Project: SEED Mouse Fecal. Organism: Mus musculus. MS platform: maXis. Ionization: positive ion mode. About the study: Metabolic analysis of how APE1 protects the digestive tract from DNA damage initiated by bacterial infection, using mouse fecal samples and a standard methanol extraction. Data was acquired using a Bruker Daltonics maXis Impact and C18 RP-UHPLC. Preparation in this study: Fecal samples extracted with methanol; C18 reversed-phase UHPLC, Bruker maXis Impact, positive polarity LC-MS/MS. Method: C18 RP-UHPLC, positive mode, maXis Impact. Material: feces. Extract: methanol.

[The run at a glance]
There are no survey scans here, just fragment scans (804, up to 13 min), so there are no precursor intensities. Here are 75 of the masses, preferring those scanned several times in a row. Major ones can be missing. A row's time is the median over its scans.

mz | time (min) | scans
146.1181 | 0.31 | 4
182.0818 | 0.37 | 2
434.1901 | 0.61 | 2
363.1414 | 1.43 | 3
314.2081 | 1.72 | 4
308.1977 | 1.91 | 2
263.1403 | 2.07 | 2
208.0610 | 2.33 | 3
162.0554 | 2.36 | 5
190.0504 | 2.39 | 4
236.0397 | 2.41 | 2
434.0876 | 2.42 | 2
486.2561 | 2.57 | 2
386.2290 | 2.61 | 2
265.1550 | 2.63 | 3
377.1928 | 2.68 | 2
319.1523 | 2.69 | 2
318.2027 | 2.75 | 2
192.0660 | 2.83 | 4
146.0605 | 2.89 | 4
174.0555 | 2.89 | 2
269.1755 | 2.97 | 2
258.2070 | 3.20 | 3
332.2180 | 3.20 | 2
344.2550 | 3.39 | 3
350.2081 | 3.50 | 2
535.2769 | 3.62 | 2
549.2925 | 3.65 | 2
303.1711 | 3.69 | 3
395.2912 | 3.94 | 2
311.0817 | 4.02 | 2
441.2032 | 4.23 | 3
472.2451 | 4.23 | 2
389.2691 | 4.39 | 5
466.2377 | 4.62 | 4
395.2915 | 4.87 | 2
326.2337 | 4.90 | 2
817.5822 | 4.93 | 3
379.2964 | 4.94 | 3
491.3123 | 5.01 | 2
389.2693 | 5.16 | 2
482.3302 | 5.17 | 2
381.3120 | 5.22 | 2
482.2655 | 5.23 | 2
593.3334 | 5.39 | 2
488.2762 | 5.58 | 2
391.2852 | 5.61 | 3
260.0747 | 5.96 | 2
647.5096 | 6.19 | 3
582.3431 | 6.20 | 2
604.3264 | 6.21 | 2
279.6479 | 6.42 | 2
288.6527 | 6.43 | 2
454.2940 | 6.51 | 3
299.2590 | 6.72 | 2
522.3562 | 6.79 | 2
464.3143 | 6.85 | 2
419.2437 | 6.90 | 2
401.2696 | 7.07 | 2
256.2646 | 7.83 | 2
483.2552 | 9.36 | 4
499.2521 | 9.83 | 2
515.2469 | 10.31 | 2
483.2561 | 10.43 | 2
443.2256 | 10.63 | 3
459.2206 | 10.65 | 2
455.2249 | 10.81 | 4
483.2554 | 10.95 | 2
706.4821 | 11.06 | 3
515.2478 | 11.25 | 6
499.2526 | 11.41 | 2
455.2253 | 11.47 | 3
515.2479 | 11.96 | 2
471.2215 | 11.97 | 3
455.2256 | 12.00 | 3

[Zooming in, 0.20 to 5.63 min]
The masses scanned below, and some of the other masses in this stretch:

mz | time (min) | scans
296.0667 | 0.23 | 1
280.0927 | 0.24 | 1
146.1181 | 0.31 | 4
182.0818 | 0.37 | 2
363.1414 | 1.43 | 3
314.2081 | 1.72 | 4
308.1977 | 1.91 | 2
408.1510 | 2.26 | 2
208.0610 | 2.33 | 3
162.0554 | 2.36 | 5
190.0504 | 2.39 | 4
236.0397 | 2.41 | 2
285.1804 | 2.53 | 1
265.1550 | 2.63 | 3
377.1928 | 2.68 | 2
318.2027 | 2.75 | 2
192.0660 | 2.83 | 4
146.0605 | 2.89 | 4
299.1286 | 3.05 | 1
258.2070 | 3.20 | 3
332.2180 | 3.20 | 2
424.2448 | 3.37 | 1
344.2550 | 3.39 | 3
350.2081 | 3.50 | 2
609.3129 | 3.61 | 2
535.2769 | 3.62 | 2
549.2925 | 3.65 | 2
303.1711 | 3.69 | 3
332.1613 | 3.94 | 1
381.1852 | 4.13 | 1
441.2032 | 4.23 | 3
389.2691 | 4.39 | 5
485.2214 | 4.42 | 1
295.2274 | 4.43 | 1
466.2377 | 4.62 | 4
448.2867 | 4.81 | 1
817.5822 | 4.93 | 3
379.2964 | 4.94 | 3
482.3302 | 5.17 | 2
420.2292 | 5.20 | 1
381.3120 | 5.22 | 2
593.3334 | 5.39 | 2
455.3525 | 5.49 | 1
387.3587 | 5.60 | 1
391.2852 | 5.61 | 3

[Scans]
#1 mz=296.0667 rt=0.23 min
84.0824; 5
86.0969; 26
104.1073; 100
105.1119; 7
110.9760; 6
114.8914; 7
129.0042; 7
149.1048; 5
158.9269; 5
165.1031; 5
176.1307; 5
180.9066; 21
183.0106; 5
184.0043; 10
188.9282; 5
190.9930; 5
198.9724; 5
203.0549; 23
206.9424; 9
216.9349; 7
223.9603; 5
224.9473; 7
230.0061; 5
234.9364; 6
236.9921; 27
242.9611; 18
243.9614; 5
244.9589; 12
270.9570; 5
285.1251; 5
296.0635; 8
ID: Tentatively Glycero-3-phosphocholine, C[N+](C)(C)CCOP(=O)([O-])OCC(O)CO (C8H20NO6P, [M+K]+). Likely class: Glycerophospholipids.
Ranked candidates for C8H20NO6P [M+K]+:
  Glycero-3-phosphocholine, C[N+](C)(C)CCOP(=O)([O-])OCC(O)CO, p=0.58
  other, p=0.42
Peak formulas, by exact mass:
  86.0969 C5H12N+
  104.1073 C5H14NO+ (loss of C3H6KO5P)

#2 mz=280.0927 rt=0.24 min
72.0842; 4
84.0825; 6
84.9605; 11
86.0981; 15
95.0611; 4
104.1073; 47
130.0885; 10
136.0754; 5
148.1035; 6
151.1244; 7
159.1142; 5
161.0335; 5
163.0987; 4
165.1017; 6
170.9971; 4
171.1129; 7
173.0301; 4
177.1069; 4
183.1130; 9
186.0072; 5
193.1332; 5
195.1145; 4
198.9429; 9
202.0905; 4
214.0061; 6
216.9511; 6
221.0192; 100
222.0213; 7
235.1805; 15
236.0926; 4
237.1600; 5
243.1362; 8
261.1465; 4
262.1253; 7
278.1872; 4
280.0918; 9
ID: Comes out with scan 1, and the two masses fit one molecule, C8H20NO6P, as [M+K]+ there and [M+Na]+ here. Tentatively Glycero-3-phosphocholine, C[N+](C)(C)CCOP(=O)([O-])OCC(O)CO (C8H20NO6P, [M+Na]+). Likely class: Glycerophospholipids.
Ranked candidates for C8H20NO6P [M+Na]+:
  Glycero-3-phosphocholine, C[N+](C)(C)CCOP(=O)([O-])OCC(O)CO, p=0.58
  beta-glycerylphosphocholine, C[N+](C)(C)CCOP(=O)([O-])OC(CO)CO, p=0.10
  other, p=0.32
Peak formulas, by exact mass:
  104.1073 C5H14NO+ (loss of C3H6NaO5P)
  136.0754 C8H10NO+
  161.0335 C4H11NaO3P+ (loss of C4H9NO3)
  221.0192 C5H11NaO6P+ (loss of C3H9N)
  280.0918 precursor

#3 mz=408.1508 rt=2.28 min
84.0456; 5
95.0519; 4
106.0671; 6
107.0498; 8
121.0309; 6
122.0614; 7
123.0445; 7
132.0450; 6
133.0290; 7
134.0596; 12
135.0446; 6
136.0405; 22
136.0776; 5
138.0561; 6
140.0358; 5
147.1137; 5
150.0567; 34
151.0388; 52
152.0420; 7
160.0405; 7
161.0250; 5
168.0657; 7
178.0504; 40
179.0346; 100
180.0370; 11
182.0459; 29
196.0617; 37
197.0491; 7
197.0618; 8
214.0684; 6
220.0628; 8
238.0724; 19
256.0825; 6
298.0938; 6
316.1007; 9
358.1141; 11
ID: Likely formula C16H25NO11 ([M+H]+, ion C16H26NO11+). Likely class: Organooxygen compounds.
Ranked candidates for C16H25NO11 [M+H]+:
  COC1(C(=O)O)CC(O)C(NC(C)=O)C(C(OC(C)=O)C(O)COC(C)=O)O1 (in silico), p=0.08
  COC1(C(=O)O)CC(OC(C)=O)C(NC(C)=O)C(C(O)C(O)COC(C)=O)O1, p=0.04
  other, p=0.88
Peak formulas, by exact mass:
  84.0456 C4H6NO+
  107.0498 C7H7O+
  122.0614 C7H8NO+
  123.0445 C7H7O2+
  132.0450 C8H6NO+
  133.0290 C8H5O2+
  134.0596 C8H8NO+
  135.0446 C8H7O2+
  136.0405 C7H6NO2+
  138.0561 C7H8NO2+
  151.0388 C8H7O3+
  160.0405 C9H6NO2+
  168.0657 C8H10NO3+
  178.0504 C9H8NO3+
  179.0346 C9H7O4+
  182.0459 C8H8NO4+
  196.0617 C9H10NO4+
  256.0825 C11H14NO6+ (loss of C5H12O5)
  298.0938 C13H16NO7+
  358.1141 C15H20NO9+

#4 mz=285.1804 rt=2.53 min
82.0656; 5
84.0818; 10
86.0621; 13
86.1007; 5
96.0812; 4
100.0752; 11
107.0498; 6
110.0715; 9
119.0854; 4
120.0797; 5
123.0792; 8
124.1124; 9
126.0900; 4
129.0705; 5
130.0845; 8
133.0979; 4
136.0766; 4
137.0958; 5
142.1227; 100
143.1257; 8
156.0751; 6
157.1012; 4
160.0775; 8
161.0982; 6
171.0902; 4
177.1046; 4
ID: Low-mass fragments fit 124.1124 C8H14N+, 110.0715 C5H8N3+, 107.0498 C7H7O+, 84.0818 C5H10N+, 82.0656 C5H8N+.

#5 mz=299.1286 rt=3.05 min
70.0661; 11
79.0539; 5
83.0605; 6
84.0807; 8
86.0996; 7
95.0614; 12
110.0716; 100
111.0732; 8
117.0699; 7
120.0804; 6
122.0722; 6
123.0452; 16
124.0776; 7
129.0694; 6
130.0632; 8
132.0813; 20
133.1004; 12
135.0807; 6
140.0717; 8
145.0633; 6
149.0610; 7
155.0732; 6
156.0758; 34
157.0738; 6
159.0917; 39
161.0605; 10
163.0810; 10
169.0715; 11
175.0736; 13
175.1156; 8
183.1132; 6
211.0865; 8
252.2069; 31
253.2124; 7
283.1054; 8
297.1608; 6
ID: Low-mass fragments fit 159.0917 C10H11N2+, 140.0717 C7H10NO2+, 132.0813 C9H10N+, 123.0452 C7H7O2+, 120.0804 C8H10N+, 117.0699 C9H9+, 110.0716 C5H8N3+, 95.0614 C5H7N2+, 84.0807 C5H10N+, 83.0605 C4H7N2+, 79.0539 C6H7+, 70.0661 C4H8N+.

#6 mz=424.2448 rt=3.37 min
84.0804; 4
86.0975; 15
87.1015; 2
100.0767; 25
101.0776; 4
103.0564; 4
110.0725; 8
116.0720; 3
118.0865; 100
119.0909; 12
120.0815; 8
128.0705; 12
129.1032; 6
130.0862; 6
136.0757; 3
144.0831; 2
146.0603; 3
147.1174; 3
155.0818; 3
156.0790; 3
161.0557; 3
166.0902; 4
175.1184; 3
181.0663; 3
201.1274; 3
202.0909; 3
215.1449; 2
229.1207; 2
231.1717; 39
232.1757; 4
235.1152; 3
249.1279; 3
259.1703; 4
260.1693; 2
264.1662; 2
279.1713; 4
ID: Likely formula C21H33N3O6 ([M+H]+, ion C21H34N3O6+). Likely class: Carboxylic acids and derivatives. This scan alone may not settle the call.
Peak formulas, by exact mass:
  86.0975 C5H12N+
  100.0767 C5H10NO+
  110.0725 C5H8N3+
  118.0865 C5H12NO2+
  120.0815 C8H10N+
  128.0705 C6H10NO2+
  129.1032 C6H13N2O+
  130.0862 C6H12NO2+
  231.1717 C11H23N2O3+ (loss of C10H11NO3)
  259.1703 C17H23O2+ (loss of C4H11N3O4)
  279.1713 C15H23N2O3+ (loss of C6H11NO3)

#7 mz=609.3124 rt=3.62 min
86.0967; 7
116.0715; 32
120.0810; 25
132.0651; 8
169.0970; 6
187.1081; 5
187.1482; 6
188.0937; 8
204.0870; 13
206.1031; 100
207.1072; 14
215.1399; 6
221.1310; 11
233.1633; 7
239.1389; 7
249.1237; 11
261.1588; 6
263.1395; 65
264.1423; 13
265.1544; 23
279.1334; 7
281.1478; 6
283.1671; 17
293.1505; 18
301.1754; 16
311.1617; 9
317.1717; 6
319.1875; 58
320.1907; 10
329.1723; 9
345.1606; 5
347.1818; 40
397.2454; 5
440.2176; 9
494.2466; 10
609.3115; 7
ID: Likely formula C29H44N4O10 ([M+H]+, ion C29H45N4O10+). Likely class: Carboxylic acids and derivatives.
Peak formulas, by exact mass:
  86.0967 C5H12N+
  116.0715 C5H10NO2+
  120.0810 C8H10N+
  169.0970 C8H13N2O2+
  187.1081 C8H15N2O3+
  187.1482 C14H19+
  204.0870 C8H14NO5+
  206.1031 C8H16NO5+
  215.1399 C10H19N2O3+
  239.1389 C12H19N2O3+
  249.1237 C13H17N2O3+
  263.1395 C14H19N2O3+
  265.1544 C14H21N2O3+
  283.1671 C14H23N2O4+
  293.1505 C15H21N2O4+
  301.1754 C14H25N2O5+
  311.1617 C15H23N2O5+
  317.1717 C14H25N2O6+
  319.1875 C14H27N2O6+
  329.1723 C15H25N2O6+
  347.1818 C15H27N2O7+

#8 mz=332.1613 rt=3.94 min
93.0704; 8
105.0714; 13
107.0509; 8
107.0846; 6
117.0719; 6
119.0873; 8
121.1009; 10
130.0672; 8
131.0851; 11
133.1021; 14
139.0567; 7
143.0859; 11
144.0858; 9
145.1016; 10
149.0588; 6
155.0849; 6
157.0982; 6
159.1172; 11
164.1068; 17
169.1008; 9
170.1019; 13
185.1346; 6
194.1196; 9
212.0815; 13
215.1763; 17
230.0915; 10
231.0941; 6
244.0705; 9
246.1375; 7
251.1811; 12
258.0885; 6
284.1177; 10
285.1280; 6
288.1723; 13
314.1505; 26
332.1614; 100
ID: Precursor loses H2O to 314.1505, CO2 to 288.1723. Low-mass fragments fit 159.1172 C12H15+, 145.1016 C11H13+, 143.0859 C11H11+, 133.1021 C10H13+, 121.1009 C9H13+, 93.0704 C7H9+.

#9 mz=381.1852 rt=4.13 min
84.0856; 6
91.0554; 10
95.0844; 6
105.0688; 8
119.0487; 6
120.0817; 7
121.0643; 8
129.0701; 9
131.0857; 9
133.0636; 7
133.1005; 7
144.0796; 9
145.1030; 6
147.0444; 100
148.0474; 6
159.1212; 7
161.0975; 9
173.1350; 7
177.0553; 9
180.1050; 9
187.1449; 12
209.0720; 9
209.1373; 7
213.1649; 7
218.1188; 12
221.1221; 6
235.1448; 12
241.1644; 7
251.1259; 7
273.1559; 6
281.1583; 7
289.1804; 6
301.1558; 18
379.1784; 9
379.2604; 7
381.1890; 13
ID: Low-mass fragments fit 131.0857 C10H11+, 129.0701 C10H9+, 120.0817 C8H10N+, 91.0554 C7H7+. Candidate ion formulas, none certain: C19H29N2O4S+ 0.17.

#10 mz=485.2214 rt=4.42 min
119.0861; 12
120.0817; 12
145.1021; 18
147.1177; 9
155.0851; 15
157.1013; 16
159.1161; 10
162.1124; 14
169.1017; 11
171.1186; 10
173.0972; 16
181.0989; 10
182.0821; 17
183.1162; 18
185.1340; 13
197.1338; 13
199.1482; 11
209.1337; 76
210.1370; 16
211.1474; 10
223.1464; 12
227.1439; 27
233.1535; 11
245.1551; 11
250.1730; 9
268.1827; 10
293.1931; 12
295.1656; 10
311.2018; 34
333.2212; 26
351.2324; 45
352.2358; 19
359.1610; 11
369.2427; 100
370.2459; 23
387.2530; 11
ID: Low-mass fragments fit 169.1017 C13H13+, 157.1013 C12H13+, 147.1177 C11H15+, 145.1021 C11H13+, 120.0817 C8H10N+, 119.0861 C9H11+.

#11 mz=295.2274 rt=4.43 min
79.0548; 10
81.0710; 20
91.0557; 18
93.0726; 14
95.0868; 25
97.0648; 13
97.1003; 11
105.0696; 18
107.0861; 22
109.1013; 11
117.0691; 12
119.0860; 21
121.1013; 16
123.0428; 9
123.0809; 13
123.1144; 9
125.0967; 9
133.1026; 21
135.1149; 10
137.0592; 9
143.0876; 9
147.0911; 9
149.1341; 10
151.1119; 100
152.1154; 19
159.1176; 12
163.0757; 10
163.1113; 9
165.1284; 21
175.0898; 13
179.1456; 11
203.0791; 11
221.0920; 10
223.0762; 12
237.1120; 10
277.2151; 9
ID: Ion formula C18H31O3+; adduct and structure open.
Peak formulas, by exact mass:
  79.0548 C6H7+
  81.0710 C6H9+
  95.0868 C7H11+
  97.0648 C6H9O+ (loss of C12H22O2)
  105.0696 C8H9+ (loss of C10H22O3)
  107.0861 C8H11+ (loss of C10H20O3)
  109.1013 C8H13+ (loss of C10H18O3)
  119.0860 C9H11+ (loss of C9H20O3)
  121.1013 C9H13+ (loss of C9H18O3)
  123.0809 C8H11O+ (loss of C10H20O2)
  125.0967 C8H13O+ (loss of C10H18O2)
  133.1026 C10H13+ (loss of C8H18O3)
  151.1119 C10H15O+ (loss of C8H16O2)
  159.1176 C12H15+
  165.1284 C11H17O+ (loss of C7H14O2)

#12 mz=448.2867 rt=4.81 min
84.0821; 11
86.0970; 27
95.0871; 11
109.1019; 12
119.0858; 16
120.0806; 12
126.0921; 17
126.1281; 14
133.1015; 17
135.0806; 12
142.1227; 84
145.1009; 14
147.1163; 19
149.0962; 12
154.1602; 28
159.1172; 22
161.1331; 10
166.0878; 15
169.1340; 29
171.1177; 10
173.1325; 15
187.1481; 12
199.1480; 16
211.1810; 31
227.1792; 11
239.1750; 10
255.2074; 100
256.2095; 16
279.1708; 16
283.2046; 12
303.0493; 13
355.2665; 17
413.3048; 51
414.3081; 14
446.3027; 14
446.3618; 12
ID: Low-mass fragments fit 173.1325 C13H17+, 171.1177 C13H15+, 161.1331 C12H17+, 159.1172 C12H15+, 154.1602 C10H20N+, 133.1015 C10H13+, 126.1281 C8H16N+, 126.0921 C7H12NO+, 120.0806 C8H10N+, 119.0858 C9H11+, 109.1019 C8H13+, 86.0970 C5H12N+.

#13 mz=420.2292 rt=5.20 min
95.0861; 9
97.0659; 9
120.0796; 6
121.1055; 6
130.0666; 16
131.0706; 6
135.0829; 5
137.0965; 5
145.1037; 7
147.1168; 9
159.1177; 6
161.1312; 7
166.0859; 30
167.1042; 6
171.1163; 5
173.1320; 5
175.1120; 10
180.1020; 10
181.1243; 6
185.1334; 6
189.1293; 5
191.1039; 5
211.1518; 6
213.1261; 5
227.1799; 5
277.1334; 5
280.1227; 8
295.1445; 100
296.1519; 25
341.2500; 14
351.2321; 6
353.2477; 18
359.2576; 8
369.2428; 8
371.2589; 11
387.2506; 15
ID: Likely formula C25H29N3O3 ([M+H]+, ion C25H30N3O3+).
Peak formulas, by exact mass:
  95.0861 C7H11+
  97.0659 C6H9O+
  130.0666 C9H8N+
  137.0965 C9H13O+
  147.1168 C11H15+
  159.1177 C12H15+
  175.1120 C12H15O+
  180.1020 C10H14NO2+
  185.1334 C14H17+
  227.1799 C17H23+ (loss of C8H7N3O3)
  277.1334 C18H17N2O+ (loss of C7H13NO2)
  295.1445 C18H19N2O2+ (loss of C7H11NO)
  296.1519 C18H20N2O2+•

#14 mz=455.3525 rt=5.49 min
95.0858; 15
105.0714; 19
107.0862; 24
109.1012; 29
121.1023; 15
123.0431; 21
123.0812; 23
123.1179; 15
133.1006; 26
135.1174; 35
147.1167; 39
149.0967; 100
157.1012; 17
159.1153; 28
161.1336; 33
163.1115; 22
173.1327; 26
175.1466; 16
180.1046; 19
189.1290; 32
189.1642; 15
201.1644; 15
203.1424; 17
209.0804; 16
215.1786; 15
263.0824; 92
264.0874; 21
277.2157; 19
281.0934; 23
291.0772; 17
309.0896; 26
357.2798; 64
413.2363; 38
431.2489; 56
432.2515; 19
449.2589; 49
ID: Best ion formula, uncertain: C30H47O3+.
Peak formulas, by exact mass:
  95.0858 C7H11+
  107.0862 C8H11+
  109.1012 C8H13+
  121.1023 C9H13+
  123.0812 C8H11O+
  123.1179 C9H15+
  135.1174 C10H15+
  147.1167 C11H15+
  149.0967 C10H13O+
  157.1012 C12H13+
  161.1336 C12H17+
  163.1115 C11H15O+
  173.1327 C13H17+
  189.1290 C13H17O+
  189.1642 C14H21+
  201.1644 C15H21+
  357.2798 C24H37O2+ (loss of C6H10O)

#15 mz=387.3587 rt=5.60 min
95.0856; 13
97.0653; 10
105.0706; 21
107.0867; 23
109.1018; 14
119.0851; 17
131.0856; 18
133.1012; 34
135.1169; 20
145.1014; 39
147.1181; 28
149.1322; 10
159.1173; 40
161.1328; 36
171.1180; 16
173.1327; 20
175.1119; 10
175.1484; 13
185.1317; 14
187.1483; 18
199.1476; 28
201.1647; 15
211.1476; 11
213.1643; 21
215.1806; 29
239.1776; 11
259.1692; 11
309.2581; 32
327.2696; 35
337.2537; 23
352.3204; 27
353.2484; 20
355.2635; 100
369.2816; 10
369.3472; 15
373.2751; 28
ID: Low-mass fragments fit 173.1327 C13H17+, 171.1180 C13H15+, 161.1328 C12H17+, 159.1173 C12H15+, 147.1181 C11H15+, 145.1014 C11H13+, 135.1169 C10H15+, 133.1012 C10H13+, 131.0856 C10H11+, 109.1018 C8H13+, 107.0867 C8H11+, 105.0706 C8H9+, 97.0653 C6H9O+, 95.0856 C7H11+.

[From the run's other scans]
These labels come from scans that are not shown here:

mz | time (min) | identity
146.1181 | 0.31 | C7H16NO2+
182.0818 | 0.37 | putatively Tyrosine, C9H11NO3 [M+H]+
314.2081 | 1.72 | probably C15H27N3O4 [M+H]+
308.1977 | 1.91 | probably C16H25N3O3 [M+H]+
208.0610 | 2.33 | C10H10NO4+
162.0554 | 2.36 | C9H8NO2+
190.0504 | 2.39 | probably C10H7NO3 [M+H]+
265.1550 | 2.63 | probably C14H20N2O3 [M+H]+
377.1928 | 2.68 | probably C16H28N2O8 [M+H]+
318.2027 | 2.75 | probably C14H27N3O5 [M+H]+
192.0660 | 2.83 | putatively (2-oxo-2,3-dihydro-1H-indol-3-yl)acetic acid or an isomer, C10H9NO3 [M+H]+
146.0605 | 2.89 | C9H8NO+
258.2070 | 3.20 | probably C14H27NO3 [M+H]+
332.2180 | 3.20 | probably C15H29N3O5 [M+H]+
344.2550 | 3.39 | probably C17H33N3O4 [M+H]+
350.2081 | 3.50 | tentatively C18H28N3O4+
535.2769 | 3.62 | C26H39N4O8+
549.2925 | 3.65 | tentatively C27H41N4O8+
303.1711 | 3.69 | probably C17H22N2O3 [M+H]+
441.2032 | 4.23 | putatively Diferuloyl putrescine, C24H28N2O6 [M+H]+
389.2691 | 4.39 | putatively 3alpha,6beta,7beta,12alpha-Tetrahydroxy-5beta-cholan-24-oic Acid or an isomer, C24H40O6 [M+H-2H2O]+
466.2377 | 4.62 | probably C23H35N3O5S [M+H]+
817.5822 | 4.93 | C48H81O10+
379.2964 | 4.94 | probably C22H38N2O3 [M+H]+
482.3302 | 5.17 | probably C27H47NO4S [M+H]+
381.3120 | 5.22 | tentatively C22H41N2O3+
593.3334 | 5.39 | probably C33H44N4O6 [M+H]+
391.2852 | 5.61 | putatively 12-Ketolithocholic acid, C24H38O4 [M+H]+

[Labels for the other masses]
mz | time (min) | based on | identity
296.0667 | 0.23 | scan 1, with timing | probably [M+K]+ of the molecule that gives 280.0927 (tentatively Glycero-3-phosphocholine)
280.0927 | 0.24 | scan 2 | tentatively Glycero-3-phosphocholine, C8H20NO6P [M+Na]+
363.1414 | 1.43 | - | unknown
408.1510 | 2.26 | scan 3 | probably C16H25NO11 [M+H]+
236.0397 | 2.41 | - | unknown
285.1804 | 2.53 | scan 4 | unknown
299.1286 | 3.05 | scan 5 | unknown
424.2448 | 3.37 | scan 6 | probably C21H33N3O6 [M+H]+
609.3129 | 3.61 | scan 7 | probably C29H44N4O10 [M+H]+
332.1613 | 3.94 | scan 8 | unknown
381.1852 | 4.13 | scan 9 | unknown
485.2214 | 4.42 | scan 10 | unknown
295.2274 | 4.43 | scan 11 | C18H31O3+
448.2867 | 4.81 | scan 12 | unknown
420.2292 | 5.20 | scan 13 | probably C25H29N3O3 [M+H]+
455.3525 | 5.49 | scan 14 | tentatively C30H47O3+
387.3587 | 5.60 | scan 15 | unknown

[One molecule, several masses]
- At 0.24 min, 2 masses probably come from one molecule, tentatively Glycero-3-phosphocholine (C8H20NO6P): 280.0927 [M+Na]+ and 296.0667 [M+K]+.